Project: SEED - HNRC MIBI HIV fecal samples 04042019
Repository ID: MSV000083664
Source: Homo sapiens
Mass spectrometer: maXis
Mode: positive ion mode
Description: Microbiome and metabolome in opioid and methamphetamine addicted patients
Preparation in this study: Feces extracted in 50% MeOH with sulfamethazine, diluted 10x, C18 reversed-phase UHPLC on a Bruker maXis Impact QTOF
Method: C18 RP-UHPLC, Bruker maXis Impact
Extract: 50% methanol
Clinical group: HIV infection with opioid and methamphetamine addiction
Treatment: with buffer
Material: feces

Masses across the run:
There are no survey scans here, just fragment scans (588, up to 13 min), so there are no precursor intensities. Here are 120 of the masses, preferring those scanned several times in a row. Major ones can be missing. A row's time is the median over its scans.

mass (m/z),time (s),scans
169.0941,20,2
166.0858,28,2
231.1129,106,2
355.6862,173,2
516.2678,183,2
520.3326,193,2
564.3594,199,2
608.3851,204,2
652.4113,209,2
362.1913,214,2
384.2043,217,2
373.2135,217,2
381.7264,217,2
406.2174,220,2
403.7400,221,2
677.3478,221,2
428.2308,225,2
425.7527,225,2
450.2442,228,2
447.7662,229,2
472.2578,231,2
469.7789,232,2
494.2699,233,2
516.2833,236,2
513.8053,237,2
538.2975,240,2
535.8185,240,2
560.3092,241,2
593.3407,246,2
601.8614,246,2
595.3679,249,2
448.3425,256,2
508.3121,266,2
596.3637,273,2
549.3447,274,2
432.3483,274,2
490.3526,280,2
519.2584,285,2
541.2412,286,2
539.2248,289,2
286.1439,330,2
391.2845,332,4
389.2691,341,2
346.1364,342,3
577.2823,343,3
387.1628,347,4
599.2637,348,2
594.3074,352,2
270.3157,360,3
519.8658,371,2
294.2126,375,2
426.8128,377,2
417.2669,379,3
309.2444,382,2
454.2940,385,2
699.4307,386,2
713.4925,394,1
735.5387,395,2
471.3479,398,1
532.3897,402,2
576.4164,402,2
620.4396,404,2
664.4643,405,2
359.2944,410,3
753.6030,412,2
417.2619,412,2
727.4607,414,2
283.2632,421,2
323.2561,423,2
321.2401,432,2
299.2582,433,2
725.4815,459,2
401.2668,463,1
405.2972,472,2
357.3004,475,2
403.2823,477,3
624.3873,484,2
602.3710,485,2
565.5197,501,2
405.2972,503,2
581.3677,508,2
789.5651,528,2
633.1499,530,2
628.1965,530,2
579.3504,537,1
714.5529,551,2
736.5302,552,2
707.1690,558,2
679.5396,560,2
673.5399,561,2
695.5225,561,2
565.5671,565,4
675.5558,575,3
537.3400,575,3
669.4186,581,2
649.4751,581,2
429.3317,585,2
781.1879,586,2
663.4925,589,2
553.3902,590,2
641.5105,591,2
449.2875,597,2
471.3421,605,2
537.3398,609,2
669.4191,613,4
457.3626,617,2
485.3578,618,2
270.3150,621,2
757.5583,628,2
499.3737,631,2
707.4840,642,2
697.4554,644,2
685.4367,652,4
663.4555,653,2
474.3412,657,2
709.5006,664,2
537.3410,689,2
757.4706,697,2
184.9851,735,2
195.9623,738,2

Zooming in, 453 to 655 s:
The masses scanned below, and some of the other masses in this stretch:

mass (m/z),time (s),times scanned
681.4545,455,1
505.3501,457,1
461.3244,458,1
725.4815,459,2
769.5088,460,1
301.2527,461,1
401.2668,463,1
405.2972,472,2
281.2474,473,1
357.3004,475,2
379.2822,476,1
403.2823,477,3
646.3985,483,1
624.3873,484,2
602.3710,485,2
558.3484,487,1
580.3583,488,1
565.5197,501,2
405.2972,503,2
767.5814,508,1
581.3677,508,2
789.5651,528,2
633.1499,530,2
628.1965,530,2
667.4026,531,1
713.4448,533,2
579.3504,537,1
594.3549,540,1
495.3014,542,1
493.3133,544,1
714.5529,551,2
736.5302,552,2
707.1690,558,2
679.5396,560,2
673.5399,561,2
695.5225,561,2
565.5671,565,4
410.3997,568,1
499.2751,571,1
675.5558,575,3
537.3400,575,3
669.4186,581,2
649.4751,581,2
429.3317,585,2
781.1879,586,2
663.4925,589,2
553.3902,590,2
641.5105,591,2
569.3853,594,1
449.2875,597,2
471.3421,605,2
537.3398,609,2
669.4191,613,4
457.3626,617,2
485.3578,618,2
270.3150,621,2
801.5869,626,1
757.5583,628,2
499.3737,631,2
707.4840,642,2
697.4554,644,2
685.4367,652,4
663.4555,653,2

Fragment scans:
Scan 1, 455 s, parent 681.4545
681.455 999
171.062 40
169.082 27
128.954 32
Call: Best ion formula, uncertain: C36H66NaO10+. This ion alone may not settle the call.

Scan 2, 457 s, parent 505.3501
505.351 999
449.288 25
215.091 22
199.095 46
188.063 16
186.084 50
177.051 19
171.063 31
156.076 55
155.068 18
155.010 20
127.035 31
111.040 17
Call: C28H50NaO6+; most likely C28H50O6 as [M+Na]+. No structure assigned. Confidence 0.72.
Peak formulas, by exact mass: m/z 155.068 C6H12NaO3+ | m/z 171.063 C6H12NaO4+ | m/z 177.051 C8H10NaO3+ | m/z 199.095 C10H15O4+ | m/z 215.091 C10H15O5+ | m/z 505.351 precursor

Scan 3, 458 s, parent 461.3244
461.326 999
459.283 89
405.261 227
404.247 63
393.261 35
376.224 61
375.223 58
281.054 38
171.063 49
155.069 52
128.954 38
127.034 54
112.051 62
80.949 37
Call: Mass differences fit C4H8 to 405.261, C5H8 to 393.261.

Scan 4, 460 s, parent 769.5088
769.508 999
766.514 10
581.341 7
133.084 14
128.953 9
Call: Best ion formula, uncertain: C40H74NaO12+. This ion alone may not settle the call.

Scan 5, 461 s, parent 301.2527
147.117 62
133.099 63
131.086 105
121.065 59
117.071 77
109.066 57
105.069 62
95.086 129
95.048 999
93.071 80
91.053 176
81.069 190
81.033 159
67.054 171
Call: Composition C21H33O+; not identified further. Confidence 0.99.
Peak formulas, by exact mass: m/z 67.054 C5H7+ | m/z 81.033 C5H5O+ | m/z 81.069 C6H9+ | m/z 95.048 C6H7O+ | m/z 95.086 C7H11+ | m/z 105.069 C8H9+ | m/z 121.065 C8H9O+ | m/z 131.086 C10H11+ | m/z 147.117 C11H15+
Ranked candidates: 2-[(1E,8Z,11Z)-heptadeca-1,8,11-trienyl]furan, CCCCCC=CCC=CCCCCCC=Cc1ccco1 as [M+H]+ (0.44) | 1,4-Epoxy-16-hydroxyheneicos-1,3,12,14-tetraene, CCCCCC(O)C=CC=CCCCCCCCc1ccco1 as [M+H-H2O]+ (0.09) | none of these (0.47)

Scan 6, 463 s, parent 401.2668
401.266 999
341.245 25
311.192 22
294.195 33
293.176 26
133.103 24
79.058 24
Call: Best ion formula, uncertain: C23H38NaO4+. This scan alone may not settle the call.

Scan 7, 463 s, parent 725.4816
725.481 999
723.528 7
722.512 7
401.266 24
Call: C38H70NaO11+; most likely C38H70O11 as [M+Na]+. No structure assigned. Confidence 0.86. Likely class: Benzene and substituted derivatives. This ion alone may not settle the call.
Peak formulas, by exact mass: m/z 401.266 C23H38NaO4+ | m/z 725.481 precursor

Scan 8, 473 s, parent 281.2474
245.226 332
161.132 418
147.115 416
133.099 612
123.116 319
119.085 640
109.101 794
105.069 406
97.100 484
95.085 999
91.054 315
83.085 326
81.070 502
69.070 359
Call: Composition C18H33O2+; not identified further. Confidence 1.00.
Peak formulas, by exact mass: m/z 69.070 C5H9+ | m/z 81.070 C6H9+ | m/z 83.085 C6H11+ | m/z 91.054 C7H7+ | m/z 95.085 C7H11+ | m/z 97.100 C7H13+ | m/z 105.069 C8H9+ | m/z 109.101 C8H13+ | m/z 119.085 C9H11+ | m/z 123.116 C9H15+ | m/z 245.226 C18H29+

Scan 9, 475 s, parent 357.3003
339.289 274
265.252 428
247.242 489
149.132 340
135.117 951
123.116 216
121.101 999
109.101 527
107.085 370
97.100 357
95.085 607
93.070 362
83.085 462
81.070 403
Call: [M+H]+ of MG 18:1, C21H40O4; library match, given at the level the spectrum supports.
Peak formulas, by exact mass: m/z 81.070 C6H9+ | m/z 83.085 C6H11+ | m/z 93.070 C7H9+ | m/z 95.085 C7H11+ | m/z 97.100 C7H13+ | m/z 107.085 C8H11+ | m/z 109.101 C8H13+ | m/z 121.101 C9H13+ | m/z 123.116 C9H15+ | m/z 135.117 C10H15+ | m/z 149.132 C11H17+ | m/z 265.252 C18H33O+ | m/z 339.289 C21H39O3+

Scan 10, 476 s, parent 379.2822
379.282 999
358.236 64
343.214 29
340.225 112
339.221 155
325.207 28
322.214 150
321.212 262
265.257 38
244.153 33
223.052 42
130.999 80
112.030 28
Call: Appears at about the same time as scan 9, and together they fit one molecule, C21H40O4, as [M+H]+ there and [M+Na]+ here. That would make the ion C21H40NaO4+.

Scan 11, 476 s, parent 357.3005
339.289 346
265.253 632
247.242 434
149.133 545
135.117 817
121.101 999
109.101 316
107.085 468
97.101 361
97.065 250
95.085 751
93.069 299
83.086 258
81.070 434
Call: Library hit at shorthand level: MG 18:1 | C21H40O4 | [M+H]+. Class: monoacylglycerol.
Peak formulas, by exact mass: m/z 81.070 C6H9+ | m/z 83.086 C6H11+ | m/z 93.069 C7H9+ | m/z 95.085 C7H11+ | m/z 97.065 C6H9O+ | m/z 97.101 C7H13+ | m/z 107.085 C8H11+ | m/z 109.101 C8H13+ | m/z 121.101 C9H13+ | m/z 135.117 C10H15+ | m/z 339.289 C21H39O3+

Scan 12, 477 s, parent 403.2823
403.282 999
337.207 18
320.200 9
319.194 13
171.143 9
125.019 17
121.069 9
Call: Best ion formula, uncertain: C23H40NaO4+. This scan alone may not settle the call.

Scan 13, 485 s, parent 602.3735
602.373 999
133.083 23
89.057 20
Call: Best ion formula, uncertain: C27H56NO13+. This scan alone may not settle the call.

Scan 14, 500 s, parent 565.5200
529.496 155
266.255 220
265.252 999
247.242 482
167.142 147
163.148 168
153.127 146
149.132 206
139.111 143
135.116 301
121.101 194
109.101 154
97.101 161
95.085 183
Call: Composition C36H69O4+; not identified further. Confidence 1.00. Likely class: Fatty Acyls.
Peak formulas, by exact mass: m/z 95.085 C7H11+ | m/z 97.101 C7H13+ | m/z 109.101 C8H13+ | m/z 121.101 C9H13+ | m/z 135.116 C10H15+ | m/z 139.111 C9H15O+ | m/z 149.132 C11H17+ | m/z 153.127 C10H17O+ | m/z 163.148 C12H19+ | m/z 167.142 C11H19O+ | m/z 247.242 C18H31+ | m/z 265.252 C18H33O+ | m/z 529.496 C36H65O2+

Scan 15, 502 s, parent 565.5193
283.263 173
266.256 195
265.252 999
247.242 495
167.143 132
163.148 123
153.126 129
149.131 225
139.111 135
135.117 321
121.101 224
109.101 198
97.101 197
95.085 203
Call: Composition C36H69O4+; not identified further. Confidence 1.00.
Peak formulas, by exact mass: m/z 95.085 C7H11+ | m/z 97.101 C7H13+ | m/z 109.101 C8H13+ | m/z 121.101 C9H13+ | m/z 135.117 C10H15+ | m/z 139.111 C9H15O+ | m/z 149.131 C11H17+ | m/z 153.126 C10H17O+ | m/z 163.148 C12H19+ | m/z 167.143 C11H19O+ | m/z 247.242 C18H31+ | m/z 265.252 C18H33O+ | m/z 283.263 C18H35O2+

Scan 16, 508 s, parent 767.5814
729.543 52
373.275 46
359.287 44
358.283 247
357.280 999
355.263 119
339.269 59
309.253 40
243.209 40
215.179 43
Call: Best ion formula, uncertain: C48H79O7+. This scan alone may not settle the call.

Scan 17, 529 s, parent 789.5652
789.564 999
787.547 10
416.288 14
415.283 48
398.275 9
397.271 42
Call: [M+Na]+ of C48H78O7; probably CC(CCC(=O)O)C1CCC2C3C(O)CC4CC(OC(=O)CCC(C)C5CCC6C7CCC8CC(O)CCC8(C)C7CC(O)C56C)CCC4(C)C3CCC12C or a near isomer. Confidence 0.84. Likely class: Steroids and steroid derivatives.
Peak formulas, by exact mass: m/z 415.283 C26H39O4+ | m/z 789.564 precursor
Ranked candidates for C48H78O7 [M+Na]+: CC(CCC(=O)O)C1CCC2C3C(O)CC4CC(OC(=O)CCC(C)C5CCC6C7CCC8CC(O)CCC8(C)C7CC(O)C56C)CCC4(C)C3CCC12C (0.18) | CC(CCC(=O)OC1CCC2(C)C(CCC3C2CC(O)C2(C)C(C(C)CCC(=O)O)CCC32)C1)C1CCC2C3CCC4CC(O)CCC4(C)C3CC(O)C12C (0.10) | CC(CCC(=O)OC1CCC2(C)C(C1)CC(O)C1C2CCC2(C)C(C(C)CCC(=O)O)CCC12)C1CCC2C3C(O)CC4CC(O)CCC4(C)C3CCC12C (0.07) | CC(CCC(=O)OC1CC2CC(O)CCC2(C)C2CCC3(C)C(C(C)CCC(=O)O)CCC3C12)C1CCC2C3C(O)CC4CC(O)CCC4(C)C3CCC12C (0.04) | CC(CCC(=O)OC1CCC2(C)C(CCC3C2CC(O)C2(C)C(C(C)CCC(=O)O)CCC32)C1)C1CCC2C3C(O)CC4CC(O)CCC4(C)C3CCC12C (0.03) | none of these (0.58)

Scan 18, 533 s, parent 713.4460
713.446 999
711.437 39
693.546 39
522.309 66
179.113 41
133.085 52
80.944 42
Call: Best ion formula, uncertain: C36H66NaO12+. This ion alone may not settle the call.

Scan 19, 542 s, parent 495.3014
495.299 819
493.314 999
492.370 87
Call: Best ion formula, uncertain: C33H39N2O2+. This scan alone may not settle the call.

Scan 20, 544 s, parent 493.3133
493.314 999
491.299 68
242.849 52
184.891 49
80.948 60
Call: Best ion formula, uncertain: C26H46NaO7+. This ion alone may not settle the call.

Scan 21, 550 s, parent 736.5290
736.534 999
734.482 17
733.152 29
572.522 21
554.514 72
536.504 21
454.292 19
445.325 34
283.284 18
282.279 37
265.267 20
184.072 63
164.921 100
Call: Lipid: PC O-34:6 (C42H74NO7P, [M+H]+).
Peak formulas, by exact mass: m/z 184.072 C5H15NO4P+ | m/z 282.279 C18H36NO+ | m/z 454.292 C21H45NO7P+ | m/z 536.504 C34H66NO3+ | m/z 554.514 C34H68NO4+

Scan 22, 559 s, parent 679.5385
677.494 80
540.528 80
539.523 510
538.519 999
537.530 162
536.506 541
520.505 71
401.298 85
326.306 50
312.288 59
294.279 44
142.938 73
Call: [M+H]+ of PE-Cer 34:0;O3, C36H75N2O7P. Confidence 0.94.
Peak formulas, by exact mass: m/z 294.279 C19H36NO+ | m/z 312.288 C19H38NO2+ | m/z 538.519 C34H68NO3+

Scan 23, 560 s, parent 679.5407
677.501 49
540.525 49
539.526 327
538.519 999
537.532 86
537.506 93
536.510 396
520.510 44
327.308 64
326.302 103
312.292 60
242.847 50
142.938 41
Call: [M+H]+ of PE-Cer 34:0;O3, C36H75N2O7P. Confidence 0.96.
Peak formulas, by exact mass: m/z 537.532 C34H69N2O2+ | m/z 538.519 C34H68NO3+

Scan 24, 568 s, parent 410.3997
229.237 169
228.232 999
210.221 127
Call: Composition C26H52NO2+; not identified further. Confidence 0.97. Likely class: Fatty Acyls.
Peak formulas, by exact mass: m/z 210.221 C14H28N+ | m/z 228.232 C14H30NO+

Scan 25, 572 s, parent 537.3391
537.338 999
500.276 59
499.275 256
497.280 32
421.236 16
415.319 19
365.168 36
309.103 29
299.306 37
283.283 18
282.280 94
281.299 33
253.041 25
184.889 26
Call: Best ion formula, uncertain: C28H50NaO8+. This ion alone may not settle the call.

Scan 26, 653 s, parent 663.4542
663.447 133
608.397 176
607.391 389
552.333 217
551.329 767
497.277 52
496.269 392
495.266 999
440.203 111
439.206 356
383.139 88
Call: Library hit: Tris(2,4-di-tert-butylphenyl)phosphate; C42H63O4P; [M+H]+; CC(C)(C)c1ccc(OP(=O)(Oc2ccc(C(C)(C)C)cc2C(C)(C)C)Oc2ccc(C(C)(C)C)cc2C(C)(C)C)c(C(C)(C)C)c1.
Peak formulas, by exact mass: m/z 383.139 C22H24O4P+ | m/z 495.266 C30H40O4P+ | m/z 607.391 C38H56O4P+ | m/z 663.447 precursor

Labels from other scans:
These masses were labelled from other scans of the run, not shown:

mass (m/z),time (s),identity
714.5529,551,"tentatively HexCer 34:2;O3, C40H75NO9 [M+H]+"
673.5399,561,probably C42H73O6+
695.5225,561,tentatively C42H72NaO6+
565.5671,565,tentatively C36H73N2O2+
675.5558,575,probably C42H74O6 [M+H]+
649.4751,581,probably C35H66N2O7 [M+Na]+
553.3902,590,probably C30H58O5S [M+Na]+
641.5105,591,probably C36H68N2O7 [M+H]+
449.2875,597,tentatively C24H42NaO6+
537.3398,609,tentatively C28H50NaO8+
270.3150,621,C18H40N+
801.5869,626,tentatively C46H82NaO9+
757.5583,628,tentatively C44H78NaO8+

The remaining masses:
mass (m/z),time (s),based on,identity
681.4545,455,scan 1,tentatively C36H66NaO10+
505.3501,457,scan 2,probably C28H50O6 [M+Na]+
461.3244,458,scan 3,no label
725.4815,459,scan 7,probably C38H70O11 [M+Na]+
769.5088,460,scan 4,tentatively C40H74NaO12+
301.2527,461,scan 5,C21H33O+
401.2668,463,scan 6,tentatively C23H38NaO4+
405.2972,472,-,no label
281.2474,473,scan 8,C18H33O2+
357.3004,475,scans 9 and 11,"putatively MG 18:1, C21H40O4 [M+H]+"
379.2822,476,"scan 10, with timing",probably [M+Na]+ of the molecule that gives 357.3004 (putatively MG 18:1)
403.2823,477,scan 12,tentatively C23H40NaO4+
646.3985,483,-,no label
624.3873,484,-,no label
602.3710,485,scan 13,tentatively C27H56NO13+
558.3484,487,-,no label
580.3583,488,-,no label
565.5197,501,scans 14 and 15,C36H69O4+
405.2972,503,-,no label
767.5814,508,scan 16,tentatively C48H79O7+
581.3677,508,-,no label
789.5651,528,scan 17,"likely CC(CCC(=O)O)C1CCC2C3C(O)CC4CC(OC(=O)CCC(C)C5CCC6C7CCC8CC(O)CCC8(C)C7CC(O)C56C)CCC4(C)C3CCC12C or an isomer, C48H78O7 [M+Na]+"
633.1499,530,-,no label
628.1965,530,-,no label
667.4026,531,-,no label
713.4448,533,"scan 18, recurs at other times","tentatively C36H66NaO12+ (perhaps background, or a peak's tail)"
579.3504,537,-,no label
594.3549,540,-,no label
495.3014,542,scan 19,tentatively C33H39N2O2+
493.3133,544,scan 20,tentatively C26H46NaO7+
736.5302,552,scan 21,"PC O-34:6, C42H74NO7P [M+H]+"
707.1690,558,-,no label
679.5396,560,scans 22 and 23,"PE-Cer 34:0;O3, C36H75N2O7P [M+H]+"
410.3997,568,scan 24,C26H52NO2+
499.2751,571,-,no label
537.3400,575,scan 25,tentatively C28H50NaO8+
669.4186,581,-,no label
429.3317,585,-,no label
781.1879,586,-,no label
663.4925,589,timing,probably [M+Na]+ of the molecule that gives 641.5105 (C36H68N2O7)
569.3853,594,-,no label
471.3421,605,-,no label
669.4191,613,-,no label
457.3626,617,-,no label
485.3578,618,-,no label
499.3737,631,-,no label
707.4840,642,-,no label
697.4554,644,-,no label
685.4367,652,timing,"probably [M+Na]+ of the molecule that gives 663.4555 (putatively Tris(2,4-di-tert-butylphenyl)phosphate), usually a lab contaminant"
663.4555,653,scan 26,"putatively Tris(2,4-di-tert-butylphenyl)phosphate, C42H63O4P [M+H]+, usually a lab contaminant"

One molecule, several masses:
- At 475 s, 2 masses probably come from one molecule, putatively MG 18:1 (C21H40O4): 357.3004 [M+H]+ and 379.2822 [M+Na]+.
- At 591 s, 2 masses probably come from one molecule, C36H68N2O7: 641.5105 [M+H]+ and 663.4925 [M+Na]+.
- At 653 s, 2 masses probably come from one molecule, putatively Tris(2,4-di-tert-butylphenyl)phosphate (C42H63O4P), usually a lab contaminant: 663.4555 [M+H]+ and 685.4367 [M+Na]+.